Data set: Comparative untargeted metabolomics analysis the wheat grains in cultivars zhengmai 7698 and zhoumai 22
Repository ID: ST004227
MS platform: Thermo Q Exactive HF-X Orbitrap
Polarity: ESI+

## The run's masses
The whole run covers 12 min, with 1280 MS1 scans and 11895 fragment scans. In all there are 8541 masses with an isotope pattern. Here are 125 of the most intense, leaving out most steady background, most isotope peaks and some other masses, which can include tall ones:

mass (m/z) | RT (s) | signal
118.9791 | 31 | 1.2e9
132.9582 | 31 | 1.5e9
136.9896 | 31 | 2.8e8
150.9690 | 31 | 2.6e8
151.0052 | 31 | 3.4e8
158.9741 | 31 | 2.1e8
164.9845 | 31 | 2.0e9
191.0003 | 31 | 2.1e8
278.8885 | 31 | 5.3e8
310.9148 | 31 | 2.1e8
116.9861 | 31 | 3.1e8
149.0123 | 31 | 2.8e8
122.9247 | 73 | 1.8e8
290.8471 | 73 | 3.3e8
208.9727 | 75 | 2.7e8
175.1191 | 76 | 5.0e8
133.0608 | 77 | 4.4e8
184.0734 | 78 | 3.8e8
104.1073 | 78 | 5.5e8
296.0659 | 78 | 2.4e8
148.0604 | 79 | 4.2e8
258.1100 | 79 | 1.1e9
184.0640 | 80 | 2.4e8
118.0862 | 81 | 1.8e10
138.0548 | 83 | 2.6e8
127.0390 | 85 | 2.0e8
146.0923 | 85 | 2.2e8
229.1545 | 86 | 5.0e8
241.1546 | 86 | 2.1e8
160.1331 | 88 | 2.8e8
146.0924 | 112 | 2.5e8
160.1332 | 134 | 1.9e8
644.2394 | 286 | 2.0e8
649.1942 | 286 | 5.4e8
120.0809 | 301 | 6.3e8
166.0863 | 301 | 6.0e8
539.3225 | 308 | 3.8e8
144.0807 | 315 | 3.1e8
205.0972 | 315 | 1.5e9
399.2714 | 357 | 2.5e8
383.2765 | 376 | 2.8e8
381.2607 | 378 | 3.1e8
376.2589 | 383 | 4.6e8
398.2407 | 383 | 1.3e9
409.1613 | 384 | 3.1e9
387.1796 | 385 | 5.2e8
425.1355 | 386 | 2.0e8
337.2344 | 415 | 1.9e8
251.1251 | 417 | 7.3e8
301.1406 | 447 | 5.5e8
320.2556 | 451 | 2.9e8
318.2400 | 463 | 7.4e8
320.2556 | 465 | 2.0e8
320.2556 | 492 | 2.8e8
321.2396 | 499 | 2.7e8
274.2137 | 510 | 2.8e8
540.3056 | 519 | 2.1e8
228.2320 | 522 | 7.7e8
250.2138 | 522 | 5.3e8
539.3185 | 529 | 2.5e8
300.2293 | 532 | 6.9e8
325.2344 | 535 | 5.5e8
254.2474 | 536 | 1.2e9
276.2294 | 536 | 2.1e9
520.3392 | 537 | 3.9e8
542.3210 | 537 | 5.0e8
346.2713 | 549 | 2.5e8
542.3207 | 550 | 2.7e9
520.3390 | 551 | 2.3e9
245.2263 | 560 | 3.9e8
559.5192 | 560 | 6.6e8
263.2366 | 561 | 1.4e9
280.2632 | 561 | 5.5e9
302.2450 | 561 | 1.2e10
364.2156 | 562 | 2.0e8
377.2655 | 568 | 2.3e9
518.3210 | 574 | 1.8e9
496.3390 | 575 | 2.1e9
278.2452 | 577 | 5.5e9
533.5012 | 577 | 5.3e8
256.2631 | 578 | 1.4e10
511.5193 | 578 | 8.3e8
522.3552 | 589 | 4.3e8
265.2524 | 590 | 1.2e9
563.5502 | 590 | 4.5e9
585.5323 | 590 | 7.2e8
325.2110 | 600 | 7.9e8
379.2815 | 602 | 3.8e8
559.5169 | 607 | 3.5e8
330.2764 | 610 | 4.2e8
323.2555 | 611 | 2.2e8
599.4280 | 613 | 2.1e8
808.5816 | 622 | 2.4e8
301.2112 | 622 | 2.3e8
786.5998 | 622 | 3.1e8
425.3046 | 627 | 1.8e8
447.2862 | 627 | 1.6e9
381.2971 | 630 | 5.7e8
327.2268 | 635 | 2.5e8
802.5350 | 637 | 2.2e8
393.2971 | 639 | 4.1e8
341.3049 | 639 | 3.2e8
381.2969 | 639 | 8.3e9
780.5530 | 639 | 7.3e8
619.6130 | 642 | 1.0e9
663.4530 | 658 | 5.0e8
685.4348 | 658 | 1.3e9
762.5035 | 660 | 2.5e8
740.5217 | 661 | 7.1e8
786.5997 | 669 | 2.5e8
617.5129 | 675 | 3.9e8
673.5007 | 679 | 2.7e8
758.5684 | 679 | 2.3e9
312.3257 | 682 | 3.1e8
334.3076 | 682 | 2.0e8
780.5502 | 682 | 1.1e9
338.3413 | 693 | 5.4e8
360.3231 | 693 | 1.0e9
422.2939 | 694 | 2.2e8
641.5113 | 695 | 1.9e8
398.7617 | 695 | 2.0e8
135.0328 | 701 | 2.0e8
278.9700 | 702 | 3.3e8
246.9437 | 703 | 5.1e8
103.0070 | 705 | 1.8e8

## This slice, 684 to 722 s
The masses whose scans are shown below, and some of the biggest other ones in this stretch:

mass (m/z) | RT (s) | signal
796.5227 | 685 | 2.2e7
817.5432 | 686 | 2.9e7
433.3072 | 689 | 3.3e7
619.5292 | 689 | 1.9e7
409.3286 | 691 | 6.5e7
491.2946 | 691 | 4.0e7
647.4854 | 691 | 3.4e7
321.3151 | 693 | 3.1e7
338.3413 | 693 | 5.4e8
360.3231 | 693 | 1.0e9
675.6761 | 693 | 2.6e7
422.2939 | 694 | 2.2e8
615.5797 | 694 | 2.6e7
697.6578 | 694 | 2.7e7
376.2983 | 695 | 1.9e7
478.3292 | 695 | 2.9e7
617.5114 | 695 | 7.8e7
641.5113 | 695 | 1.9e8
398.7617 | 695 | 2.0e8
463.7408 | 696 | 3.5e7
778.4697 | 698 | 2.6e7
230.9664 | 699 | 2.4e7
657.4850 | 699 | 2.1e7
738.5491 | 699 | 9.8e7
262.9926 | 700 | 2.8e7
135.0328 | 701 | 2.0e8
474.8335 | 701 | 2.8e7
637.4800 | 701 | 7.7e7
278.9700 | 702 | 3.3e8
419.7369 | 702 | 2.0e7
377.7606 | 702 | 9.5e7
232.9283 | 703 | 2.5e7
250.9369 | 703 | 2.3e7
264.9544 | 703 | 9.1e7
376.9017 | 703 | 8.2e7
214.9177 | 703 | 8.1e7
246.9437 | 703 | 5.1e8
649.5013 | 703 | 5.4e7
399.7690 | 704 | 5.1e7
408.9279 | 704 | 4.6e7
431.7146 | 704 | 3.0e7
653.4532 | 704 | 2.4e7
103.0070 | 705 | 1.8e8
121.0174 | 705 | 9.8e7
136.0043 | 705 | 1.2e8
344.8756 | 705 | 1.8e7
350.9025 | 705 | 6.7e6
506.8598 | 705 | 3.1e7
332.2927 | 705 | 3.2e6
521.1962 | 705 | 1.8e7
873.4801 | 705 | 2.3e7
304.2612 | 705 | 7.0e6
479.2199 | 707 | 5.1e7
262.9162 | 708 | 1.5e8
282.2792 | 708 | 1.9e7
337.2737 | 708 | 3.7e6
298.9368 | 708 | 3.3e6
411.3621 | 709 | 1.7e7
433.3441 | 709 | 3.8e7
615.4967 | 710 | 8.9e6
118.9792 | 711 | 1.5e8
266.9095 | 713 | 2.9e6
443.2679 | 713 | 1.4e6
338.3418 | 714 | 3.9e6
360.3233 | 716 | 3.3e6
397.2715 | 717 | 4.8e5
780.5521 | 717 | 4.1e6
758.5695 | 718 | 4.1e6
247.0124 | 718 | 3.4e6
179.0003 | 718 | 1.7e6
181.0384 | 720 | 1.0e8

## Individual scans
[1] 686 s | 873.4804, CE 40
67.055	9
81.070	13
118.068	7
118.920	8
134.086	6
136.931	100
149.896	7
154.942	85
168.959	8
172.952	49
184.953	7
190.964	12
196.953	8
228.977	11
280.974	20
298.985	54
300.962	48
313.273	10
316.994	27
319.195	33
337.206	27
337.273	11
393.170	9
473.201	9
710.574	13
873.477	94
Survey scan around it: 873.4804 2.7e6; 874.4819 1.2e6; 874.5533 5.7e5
By mass alone: 81.070 C6H9+, 67.055 C5H7+. No confident formula. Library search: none.

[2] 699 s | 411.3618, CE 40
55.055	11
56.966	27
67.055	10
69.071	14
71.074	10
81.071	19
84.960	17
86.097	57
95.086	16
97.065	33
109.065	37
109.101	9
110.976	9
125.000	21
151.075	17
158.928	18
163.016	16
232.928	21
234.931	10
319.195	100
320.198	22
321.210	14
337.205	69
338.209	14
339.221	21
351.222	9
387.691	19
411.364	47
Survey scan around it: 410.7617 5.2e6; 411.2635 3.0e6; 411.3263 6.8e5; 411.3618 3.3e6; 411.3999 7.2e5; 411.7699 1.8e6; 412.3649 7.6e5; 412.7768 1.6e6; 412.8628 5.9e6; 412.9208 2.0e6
By mass alone: 109.101 C8H13+, 109.065 C7H9O+, 97.065 C6H9O+, 95.086 C7H11+, 86.097 C5H12N+, 81.071 C6H9+, 69.071 C5H9+, 67.055 C5H7+, 55.055 C4H7+. No confident formula. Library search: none. The spectrum may be mixed.

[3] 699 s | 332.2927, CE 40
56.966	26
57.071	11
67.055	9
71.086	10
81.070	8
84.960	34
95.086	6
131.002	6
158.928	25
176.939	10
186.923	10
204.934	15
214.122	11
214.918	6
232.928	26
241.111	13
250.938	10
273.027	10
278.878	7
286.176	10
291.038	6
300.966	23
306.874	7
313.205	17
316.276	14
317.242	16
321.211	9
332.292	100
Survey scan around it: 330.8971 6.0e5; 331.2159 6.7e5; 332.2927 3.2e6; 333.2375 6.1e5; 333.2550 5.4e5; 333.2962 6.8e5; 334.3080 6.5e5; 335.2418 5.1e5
Tentative composition C20H39NNaO+. Another ion of the same compound would help confirm this. Some main peaks are unassigned, so the spectrum may be mixed.

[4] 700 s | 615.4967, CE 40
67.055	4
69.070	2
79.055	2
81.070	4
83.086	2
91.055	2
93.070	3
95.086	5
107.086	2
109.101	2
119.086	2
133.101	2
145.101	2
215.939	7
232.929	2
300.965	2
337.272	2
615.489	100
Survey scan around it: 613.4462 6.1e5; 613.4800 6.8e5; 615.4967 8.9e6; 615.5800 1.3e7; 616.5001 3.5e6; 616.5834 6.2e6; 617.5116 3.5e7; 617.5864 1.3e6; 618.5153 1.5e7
Composition C39H67O5+; not identified further. Likely class: Glycerolipids. A better scan would help confirm this. The spectrum may be mixed.
Fragment ions: 67.055 = C5H7+; 69.070 = C5H9+; 79.055 = C6H7+; 81.070 = C6H9+; 83.086 = C6H11+; 91.055 = C7H7+; 93.070 = C7H9+; 95.086 = C7H11+; 107.086 = C8H11+; 109.101 = C8H13+; 119.086 = C9H11+; 133.101 = C10H13+; 145.101 = C11H13+

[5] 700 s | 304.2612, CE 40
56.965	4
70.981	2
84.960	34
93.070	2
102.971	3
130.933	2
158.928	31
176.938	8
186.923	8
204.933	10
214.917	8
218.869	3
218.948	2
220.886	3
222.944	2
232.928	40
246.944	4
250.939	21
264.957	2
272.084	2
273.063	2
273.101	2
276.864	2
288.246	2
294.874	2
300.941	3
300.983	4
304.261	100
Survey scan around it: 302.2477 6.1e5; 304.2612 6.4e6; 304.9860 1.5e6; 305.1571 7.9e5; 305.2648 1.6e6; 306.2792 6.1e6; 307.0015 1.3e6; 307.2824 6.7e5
Tentative composition C18H35NNaO+. Another ion of the same compound would help confirm this. Some main peaks are unassigned, so the spectrum may be mixed.

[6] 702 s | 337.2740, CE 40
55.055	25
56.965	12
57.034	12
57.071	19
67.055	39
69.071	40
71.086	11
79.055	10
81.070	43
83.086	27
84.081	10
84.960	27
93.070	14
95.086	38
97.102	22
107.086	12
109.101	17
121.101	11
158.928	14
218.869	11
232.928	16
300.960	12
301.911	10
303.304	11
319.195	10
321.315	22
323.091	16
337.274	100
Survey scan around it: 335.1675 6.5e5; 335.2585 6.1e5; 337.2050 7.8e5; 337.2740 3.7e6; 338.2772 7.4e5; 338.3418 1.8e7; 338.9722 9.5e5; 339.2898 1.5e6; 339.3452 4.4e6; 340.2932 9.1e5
By mass alone: 121.101 C9H13+, 109.101 C8H13+, 107.086 C8H11+, 97.102 C7H13+, 95.086 C7H11+, 93.070 C7H9+, 84.081 C5H10N+, 83.086 C6H11+, 81.070 C6H9+, 79.055 C6H7+, 71.086 C5H11+, 69.071 C5H9+, 67.055 C5H7+, 57.071 C4H9+, 57.034 C3H5O+, 55.055 C4H7+. No confident formula. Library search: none.

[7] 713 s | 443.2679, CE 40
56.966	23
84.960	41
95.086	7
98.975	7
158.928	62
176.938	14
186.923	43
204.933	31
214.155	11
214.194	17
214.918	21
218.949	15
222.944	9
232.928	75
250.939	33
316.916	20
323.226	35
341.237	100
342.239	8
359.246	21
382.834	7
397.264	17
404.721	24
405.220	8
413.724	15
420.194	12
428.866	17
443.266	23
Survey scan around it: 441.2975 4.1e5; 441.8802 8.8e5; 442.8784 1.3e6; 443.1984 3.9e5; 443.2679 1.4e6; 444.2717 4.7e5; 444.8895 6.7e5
By mass alone: 95.086 C7H11+. No confident formula. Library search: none. The spectrum may be mixed.

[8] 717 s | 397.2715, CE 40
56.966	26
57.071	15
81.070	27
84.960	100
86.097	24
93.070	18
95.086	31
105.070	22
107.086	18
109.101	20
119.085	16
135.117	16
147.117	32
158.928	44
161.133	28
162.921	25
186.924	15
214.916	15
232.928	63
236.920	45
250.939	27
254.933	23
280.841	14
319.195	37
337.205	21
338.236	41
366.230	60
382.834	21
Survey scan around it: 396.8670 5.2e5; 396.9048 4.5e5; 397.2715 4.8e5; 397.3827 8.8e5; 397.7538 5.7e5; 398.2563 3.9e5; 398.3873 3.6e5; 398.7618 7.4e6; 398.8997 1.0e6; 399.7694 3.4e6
Mass differences fit CH5N to 366.230. By mass alone: 161.133 C12H17+, 147.117 C11H15+, 135.117 C10H15+, 119.085 C9H11+, 109.101 C8H13+, 107.086 C8H11+, 105.070 C8H9+, 95.086 C7H11+, 93.070 C7H9+, 86.097 C5H12N+, 81.070 C6H9+, 57.071 C4H9+. No confident formula. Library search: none. The spectrum may be mixed.

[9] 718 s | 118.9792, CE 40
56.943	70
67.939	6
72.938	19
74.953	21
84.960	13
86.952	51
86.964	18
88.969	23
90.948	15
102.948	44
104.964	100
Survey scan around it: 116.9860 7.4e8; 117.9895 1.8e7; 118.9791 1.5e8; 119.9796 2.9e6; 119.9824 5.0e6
Reads as inorganic or metal-containing ion.

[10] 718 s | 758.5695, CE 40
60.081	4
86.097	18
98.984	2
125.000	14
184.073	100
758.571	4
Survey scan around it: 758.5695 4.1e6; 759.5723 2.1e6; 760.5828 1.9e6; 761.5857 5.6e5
Level 3: PC 34:2 | C42H80NO8P | [M+H]+. Sum composition; the individual chains are not resolved.
Fragment ions: 86.097 = C5H12N+; 125.000 = C2H6O4P+; 184.073 = C5H15NO4P+; 758.571 = C42H81NO8P+ precursor

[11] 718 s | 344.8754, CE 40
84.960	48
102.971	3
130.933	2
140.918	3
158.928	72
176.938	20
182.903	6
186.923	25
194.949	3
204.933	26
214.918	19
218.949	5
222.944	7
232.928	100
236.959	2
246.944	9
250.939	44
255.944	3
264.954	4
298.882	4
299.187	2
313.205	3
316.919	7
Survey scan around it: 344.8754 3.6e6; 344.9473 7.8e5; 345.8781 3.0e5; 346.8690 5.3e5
Reads as inorganic or metal-containing ion.

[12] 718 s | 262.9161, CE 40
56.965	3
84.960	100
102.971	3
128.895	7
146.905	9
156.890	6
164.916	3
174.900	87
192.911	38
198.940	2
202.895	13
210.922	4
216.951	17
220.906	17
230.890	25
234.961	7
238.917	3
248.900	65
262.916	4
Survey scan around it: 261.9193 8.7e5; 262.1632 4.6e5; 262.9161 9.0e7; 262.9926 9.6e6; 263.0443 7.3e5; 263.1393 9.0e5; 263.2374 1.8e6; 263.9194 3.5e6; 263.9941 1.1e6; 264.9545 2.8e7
Reads as inorganic or metal-containing ion.

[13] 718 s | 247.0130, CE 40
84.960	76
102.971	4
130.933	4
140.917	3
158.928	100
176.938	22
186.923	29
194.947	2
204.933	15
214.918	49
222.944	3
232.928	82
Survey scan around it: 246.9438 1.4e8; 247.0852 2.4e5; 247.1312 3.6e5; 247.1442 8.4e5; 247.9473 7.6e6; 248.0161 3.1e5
Reads as inorganic or metal-containing ion. The spectrum may be mixed.

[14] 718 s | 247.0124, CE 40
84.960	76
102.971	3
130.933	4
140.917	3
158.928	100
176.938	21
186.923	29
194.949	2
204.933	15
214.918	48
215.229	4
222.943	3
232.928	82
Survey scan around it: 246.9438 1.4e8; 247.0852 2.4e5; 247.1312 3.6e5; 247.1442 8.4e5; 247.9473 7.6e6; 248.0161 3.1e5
Reads as inorganic or metal-containing ion. The spectrum may be mixed.

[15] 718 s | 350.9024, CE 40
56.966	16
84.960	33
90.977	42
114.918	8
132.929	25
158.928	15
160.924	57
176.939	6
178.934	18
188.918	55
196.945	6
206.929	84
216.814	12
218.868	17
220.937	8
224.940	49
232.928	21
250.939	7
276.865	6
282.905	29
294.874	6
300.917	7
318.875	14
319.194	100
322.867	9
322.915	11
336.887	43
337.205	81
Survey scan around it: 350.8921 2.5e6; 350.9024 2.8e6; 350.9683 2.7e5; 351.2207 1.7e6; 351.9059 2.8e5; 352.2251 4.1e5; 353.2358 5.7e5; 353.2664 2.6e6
Reads as inorganic or metal-containing ion. The spectrum may be mixed.

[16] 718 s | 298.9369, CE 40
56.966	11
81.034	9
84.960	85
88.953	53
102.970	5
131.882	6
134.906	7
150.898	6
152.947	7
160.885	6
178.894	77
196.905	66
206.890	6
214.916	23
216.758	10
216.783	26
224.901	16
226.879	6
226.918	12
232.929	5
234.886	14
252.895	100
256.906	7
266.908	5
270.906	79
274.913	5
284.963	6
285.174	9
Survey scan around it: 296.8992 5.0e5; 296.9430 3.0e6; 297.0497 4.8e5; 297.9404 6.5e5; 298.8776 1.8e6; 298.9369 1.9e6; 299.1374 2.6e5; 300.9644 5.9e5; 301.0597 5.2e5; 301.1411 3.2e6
Reads as inorganic or metal-containing ion. The spectrum may be mixed.

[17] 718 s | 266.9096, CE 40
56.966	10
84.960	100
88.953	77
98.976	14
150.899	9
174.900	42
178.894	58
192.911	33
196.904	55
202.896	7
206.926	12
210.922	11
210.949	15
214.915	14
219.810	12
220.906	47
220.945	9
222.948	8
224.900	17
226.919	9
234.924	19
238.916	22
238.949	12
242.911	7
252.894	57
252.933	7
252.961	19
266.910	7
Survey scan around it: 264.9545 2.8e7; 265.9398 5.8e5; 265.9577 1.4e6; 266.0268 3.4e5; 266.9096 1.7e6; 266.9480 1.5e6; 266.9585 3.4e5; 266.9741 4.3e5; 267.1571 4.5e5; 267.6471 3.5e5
Reads as inorganic or metal-containing ion. The spectrum may be mixed.

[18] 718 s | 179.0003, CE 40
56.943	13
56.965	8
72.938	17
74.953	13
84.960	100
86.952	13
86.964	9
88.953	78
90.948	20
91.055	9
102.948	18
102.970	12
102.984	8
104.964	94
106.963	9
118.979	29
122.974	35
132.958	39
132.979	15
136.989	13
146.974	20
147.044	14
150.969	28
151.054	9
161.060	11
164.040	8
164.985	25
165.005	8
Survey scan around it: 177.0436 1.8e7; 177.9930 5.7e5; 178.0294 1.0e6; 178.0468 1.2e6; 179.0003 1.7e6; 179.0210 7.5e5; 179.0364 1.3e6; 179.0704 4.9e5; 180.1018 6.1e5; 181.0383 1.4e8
Reads as inorganic or metal-containing ion. The spectrum may be mixed.

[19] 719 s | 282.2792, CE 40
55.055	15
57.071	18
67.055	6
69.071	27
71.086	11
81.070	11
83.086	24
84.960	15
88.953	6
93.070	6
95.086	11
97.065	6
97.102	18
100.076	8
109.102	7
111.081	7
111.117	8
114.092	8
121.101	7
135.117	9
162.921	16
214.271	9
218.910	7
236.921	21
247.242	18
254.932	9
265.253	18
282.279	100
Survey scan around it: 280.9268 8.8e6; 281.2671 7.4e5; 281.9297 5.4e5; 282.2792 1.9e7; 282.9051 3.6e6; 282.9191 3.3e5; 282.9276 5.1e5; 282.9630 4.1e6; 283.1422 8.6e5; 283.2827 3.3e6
Composition C18H36NO+; not identified further. Likely class: Fatty Acyls.
Fragment ions: 55.055 = C4H7+; 57.071 = C4H9+; 67.055 = C5H7+; 69.071 = C5H9+; 71.086 = C5H11+; 81.070 = C6H9+; 83.086 = C6H11+ (C12H25NO lost); 93.070 = C7H9+; 95.086 = C7H11+ (C11H25NO lost); 97.065 = C6H9O+ (C12H27N lost); 97.102 = C7H13+ (C11H23NO lost); 100.076 = C5H10NO+ (C13H26 lost); 109.102 = C8H13+ (C10H23NO lost); 111.081 = C7H11O+ (C11H25N lost); 111.117 = C8H15+ (C10H21NO lost); 114.092 = C6H12NO+ (C12H24 lost); 121.101 = C9H13+; 135.117 = C10H15+; 247.242 = C18H31+ (H2O + NH3 lost); 265.253 = C18H33O+ (NH3 lost); 282.279 = C18H36NO+ precursor

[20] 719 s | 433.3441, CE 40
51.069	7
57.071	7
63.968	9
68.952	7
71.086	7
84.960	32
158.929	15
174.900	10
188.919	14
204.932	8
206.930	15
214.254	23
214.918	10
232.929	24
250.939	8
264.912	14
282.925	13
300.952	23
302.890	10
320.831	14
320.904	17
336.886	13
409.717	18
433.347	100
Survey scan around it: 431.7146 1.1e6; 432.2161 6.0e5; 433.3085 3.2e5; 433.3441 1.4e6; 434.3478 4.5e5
Tentative composition C29H46NaO+. Another ion of the same compound would help confirm this. Some main peaks are unassigned, so the spectrum may be mixed.

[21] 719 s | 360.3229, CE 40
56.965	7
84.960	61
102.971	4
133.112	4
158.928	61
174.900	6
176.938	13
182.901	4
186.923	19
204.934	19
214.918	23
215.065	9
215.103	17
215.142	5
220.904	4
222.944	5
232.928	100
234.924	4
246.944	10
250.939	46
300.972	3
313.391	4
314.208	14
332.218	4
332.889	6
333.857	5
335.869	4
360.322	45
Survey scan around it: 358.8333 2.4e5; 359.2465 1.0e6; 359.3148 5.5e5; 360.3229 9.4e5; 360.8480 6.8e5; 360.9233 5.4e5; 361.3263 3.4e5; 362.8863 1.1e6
Tentative composition C22H43NNaO+. Another ion of the same compound would help confirm this. Some main peaks are unassigned, so the spectrum may be mixed. The spectrum may be mixed.

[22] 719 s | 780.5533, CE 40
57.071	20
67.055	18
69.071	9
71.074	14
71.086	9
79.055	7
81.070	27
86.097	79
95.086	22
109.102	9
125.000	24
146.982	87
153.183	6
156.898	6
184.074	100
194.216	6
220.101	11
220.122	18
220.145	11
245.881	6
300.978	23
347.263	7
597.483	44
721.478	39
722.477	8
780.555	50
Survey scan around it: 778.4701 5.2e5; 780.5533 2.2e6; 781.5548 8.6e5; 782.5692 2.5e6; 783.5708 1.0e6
Composition C42H80NNaO8P+; not identified further. Likely class: Glycerophospholipids. Another ion of the same compound would help confirm this.
Fragment ions: 57.071 = C4H9+; 67.055 = C5H7+; 69.071 = C5H9+; 71.086 = C5H11+; 79.055 = C6H7+; 81.070 = C6H9+; 86.097 = C5H12N+; 95.086 = C7H11+; 109.102 = C8H13+; 146.982 = C2H5NaO4P+; 721.478 = C39H71NaO8P+ (C3H9N lost); 722.477 = C38H70NNaO8P+ (C4H10 lost); 780.555 = C42H80NNaO8P+ precursor

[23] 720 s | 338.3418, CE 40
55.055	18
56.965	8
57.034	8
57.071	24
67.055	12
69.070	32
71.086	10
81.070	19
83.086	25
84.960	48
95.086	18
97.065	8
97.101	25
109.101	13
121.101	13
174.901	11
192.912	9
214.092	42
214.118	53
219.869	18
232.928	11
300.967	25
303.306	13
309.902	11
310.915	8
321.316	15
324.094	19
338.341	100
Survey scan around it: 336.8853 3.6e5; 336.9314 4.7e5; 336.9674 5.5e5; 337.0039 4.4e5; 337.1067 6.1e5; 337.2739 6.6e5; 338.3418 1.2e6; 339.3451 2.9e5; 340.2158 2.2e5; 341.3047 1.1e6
Composition C22H44NO+; not identified further.

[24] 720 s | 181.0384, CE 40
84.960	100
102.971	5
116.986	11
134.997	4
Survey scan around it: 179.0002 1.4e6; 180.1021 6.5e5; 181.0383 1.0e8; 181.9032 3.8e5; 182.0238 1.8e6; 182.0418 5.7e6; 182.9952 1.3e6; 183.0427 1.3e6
Reads as inorganic or metal-containing ion.

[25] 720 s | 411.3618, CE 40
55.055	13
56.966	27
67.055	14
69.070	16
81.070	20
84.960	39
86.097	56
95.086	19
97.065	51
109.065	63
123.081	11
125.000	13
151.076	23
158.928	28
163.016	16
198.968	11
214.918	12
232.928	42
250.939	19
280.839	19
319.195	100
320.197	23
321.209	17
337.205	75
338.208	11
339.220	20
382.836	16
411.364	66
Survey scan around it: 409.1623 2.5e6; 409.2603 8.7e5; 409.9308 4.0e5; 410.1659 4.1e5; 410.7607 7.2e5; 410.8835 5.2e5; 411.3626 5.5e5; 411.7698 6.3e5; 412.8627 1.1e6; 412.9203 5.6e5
By mass alone: 123.081 C8H11O+, 109.065 C7H9O+, 97.065 C6H9O+, 95.086 C7H11+, 86.097 C5H12N+, 81.070 C6H9+, 69.070 C5H9+, 67.055 C5H7+, 55.055 C4H7+. No confident formula. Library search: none. The spectrum may be mixed.

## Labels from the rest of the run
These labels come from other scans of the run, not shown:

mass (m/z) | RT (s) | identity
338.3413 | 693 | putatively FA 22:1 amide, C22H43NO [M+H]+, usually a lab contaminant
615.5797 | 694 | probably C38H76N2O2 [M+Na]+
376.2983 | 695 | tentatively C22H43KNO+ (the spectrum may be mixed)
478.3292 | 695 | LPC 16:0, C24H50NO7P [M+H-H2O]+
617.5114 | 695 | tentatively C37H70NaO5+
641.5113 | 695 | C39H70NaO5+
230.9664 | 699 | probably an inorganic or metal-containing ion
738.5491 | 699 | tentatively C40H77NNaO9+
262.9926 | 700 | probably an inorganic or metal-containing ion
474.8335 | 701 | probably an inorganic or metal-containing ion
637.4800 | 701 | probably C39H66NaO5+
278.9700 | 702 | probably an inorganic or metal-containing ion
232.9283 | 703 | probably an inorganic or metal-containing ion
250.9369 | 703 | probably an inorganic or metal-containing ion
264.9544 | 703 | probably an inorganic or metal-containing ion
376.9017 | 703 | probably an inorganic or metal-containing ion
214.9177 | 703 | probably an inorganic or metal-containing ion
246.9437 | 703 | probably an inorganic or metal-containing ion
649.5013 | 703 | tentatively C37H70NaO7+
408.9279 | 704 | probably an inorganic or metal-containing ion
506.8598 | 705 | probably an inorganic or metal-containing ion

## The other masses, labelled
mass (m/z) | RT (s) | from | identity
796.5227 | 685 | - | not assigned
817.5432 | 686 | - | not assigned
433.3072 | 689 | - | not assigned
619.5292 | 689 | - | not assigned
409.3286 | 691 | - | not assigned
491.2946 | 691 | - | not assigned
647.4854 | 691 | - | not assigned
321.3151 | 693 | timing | probably [M+H-NH3]+ of the molecule that gives 338.3413 (putatively FA 22:1 amide), usually a lab contaminant
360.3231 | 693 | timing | probably [M+Na]+ of the molecule that gives 338.3413 (putatively FA 22:1 amide), usually a lab contaminant
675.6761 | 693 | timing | probably [2M+H]+ of the molecule that gives 338.3413 (putatively FA 22:1 amide), usually a lab contaminant
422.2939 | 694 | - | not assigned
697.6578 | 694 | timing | probably [2M+Na]+ of the molecule that gives 338.3413 (putatively FA 22:1 amide), usually a lab contaminant
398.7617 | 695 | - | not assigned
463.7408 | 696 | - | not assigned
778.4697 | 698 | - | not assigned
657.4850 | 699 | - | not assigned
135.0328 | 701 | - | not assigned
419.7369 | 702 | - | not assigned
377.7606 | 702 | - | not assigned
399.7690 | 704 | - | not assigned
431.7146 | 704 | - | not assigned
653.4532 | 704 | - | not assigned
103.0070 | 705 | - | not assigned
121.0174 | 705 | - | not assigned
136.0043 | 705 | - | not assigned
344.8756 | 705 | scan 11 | probably an inorganic or metal-containing ion
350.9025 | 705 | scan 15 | probably an inorganic or metal-containing ion
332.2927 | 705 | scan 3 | tentatively C20H39NNaO+ (the spectrum may be mixed)
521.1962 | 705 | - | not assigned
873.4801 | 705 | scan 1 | not assigned
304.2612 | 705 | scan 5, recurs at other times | tentatively C18H35NNaO+ (the spectrum may be mixed) (perhaps background, or a peak's tail)
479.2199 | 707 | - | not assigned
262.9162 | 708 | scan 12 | probably an inorganic or metal-containing ion
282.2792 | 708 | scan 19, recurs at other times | C18H36NO+ (perhaps background, or a peak's tail)
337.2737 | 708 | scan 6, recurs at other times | not assigned (perhaps background, or a peak's tail)
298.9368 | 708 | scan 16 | probably an inorganic or metal-containing ion
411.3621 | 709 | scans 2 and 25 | not assigned
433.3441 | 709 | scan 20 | tentatively C29H46NaO+ (the spectrum may be mixed)
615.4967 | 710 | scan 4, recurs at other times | probably C39H67O5+ (the spectrum may be mixed) (perhaps background, or a peak's tail)
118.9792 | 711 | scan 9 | probably an inorganic or metal-containing ion
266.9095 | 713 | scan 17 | probably an inorganic or metal-containing ion
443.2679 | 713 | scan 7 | not assigned
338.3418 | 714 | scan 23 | probably C22H44NO+
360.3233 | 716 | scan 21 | tentatively C22H43NNaO+ (the spectrum may be mixed)
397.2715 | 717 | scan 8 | not assigned
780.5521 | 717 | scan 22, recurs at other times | probably C42H80NNaO8P+ (perhaps background, or a peak's tail)
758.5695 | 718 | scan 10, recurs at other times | PC 34:2, C42H80NO8P [M+H]+ (perhaps background, or a peak's tail)
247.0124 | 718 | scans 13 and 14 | probably an inorganic or metal-containing ion
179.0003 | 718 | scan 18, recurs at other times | probably an inorganic or metal-containing ion (perhaps background, or a peak's tail)
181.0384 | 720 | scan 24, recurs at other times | probably an inorganic or metal-containing ion (perhaps background, or a peak's tail)

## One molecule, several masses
- At 693 s, 5 masses probably come from one molecule, putatively FA 22:1 amide (C22H43NO), usually a lab contaminant: 338.3413 [M+H]+, 360.3231 [M+Na]+, 675.6761 [2M+H]+, 697.6578 [2M+Na]+ and 321.3151 [M+H-NH3]+.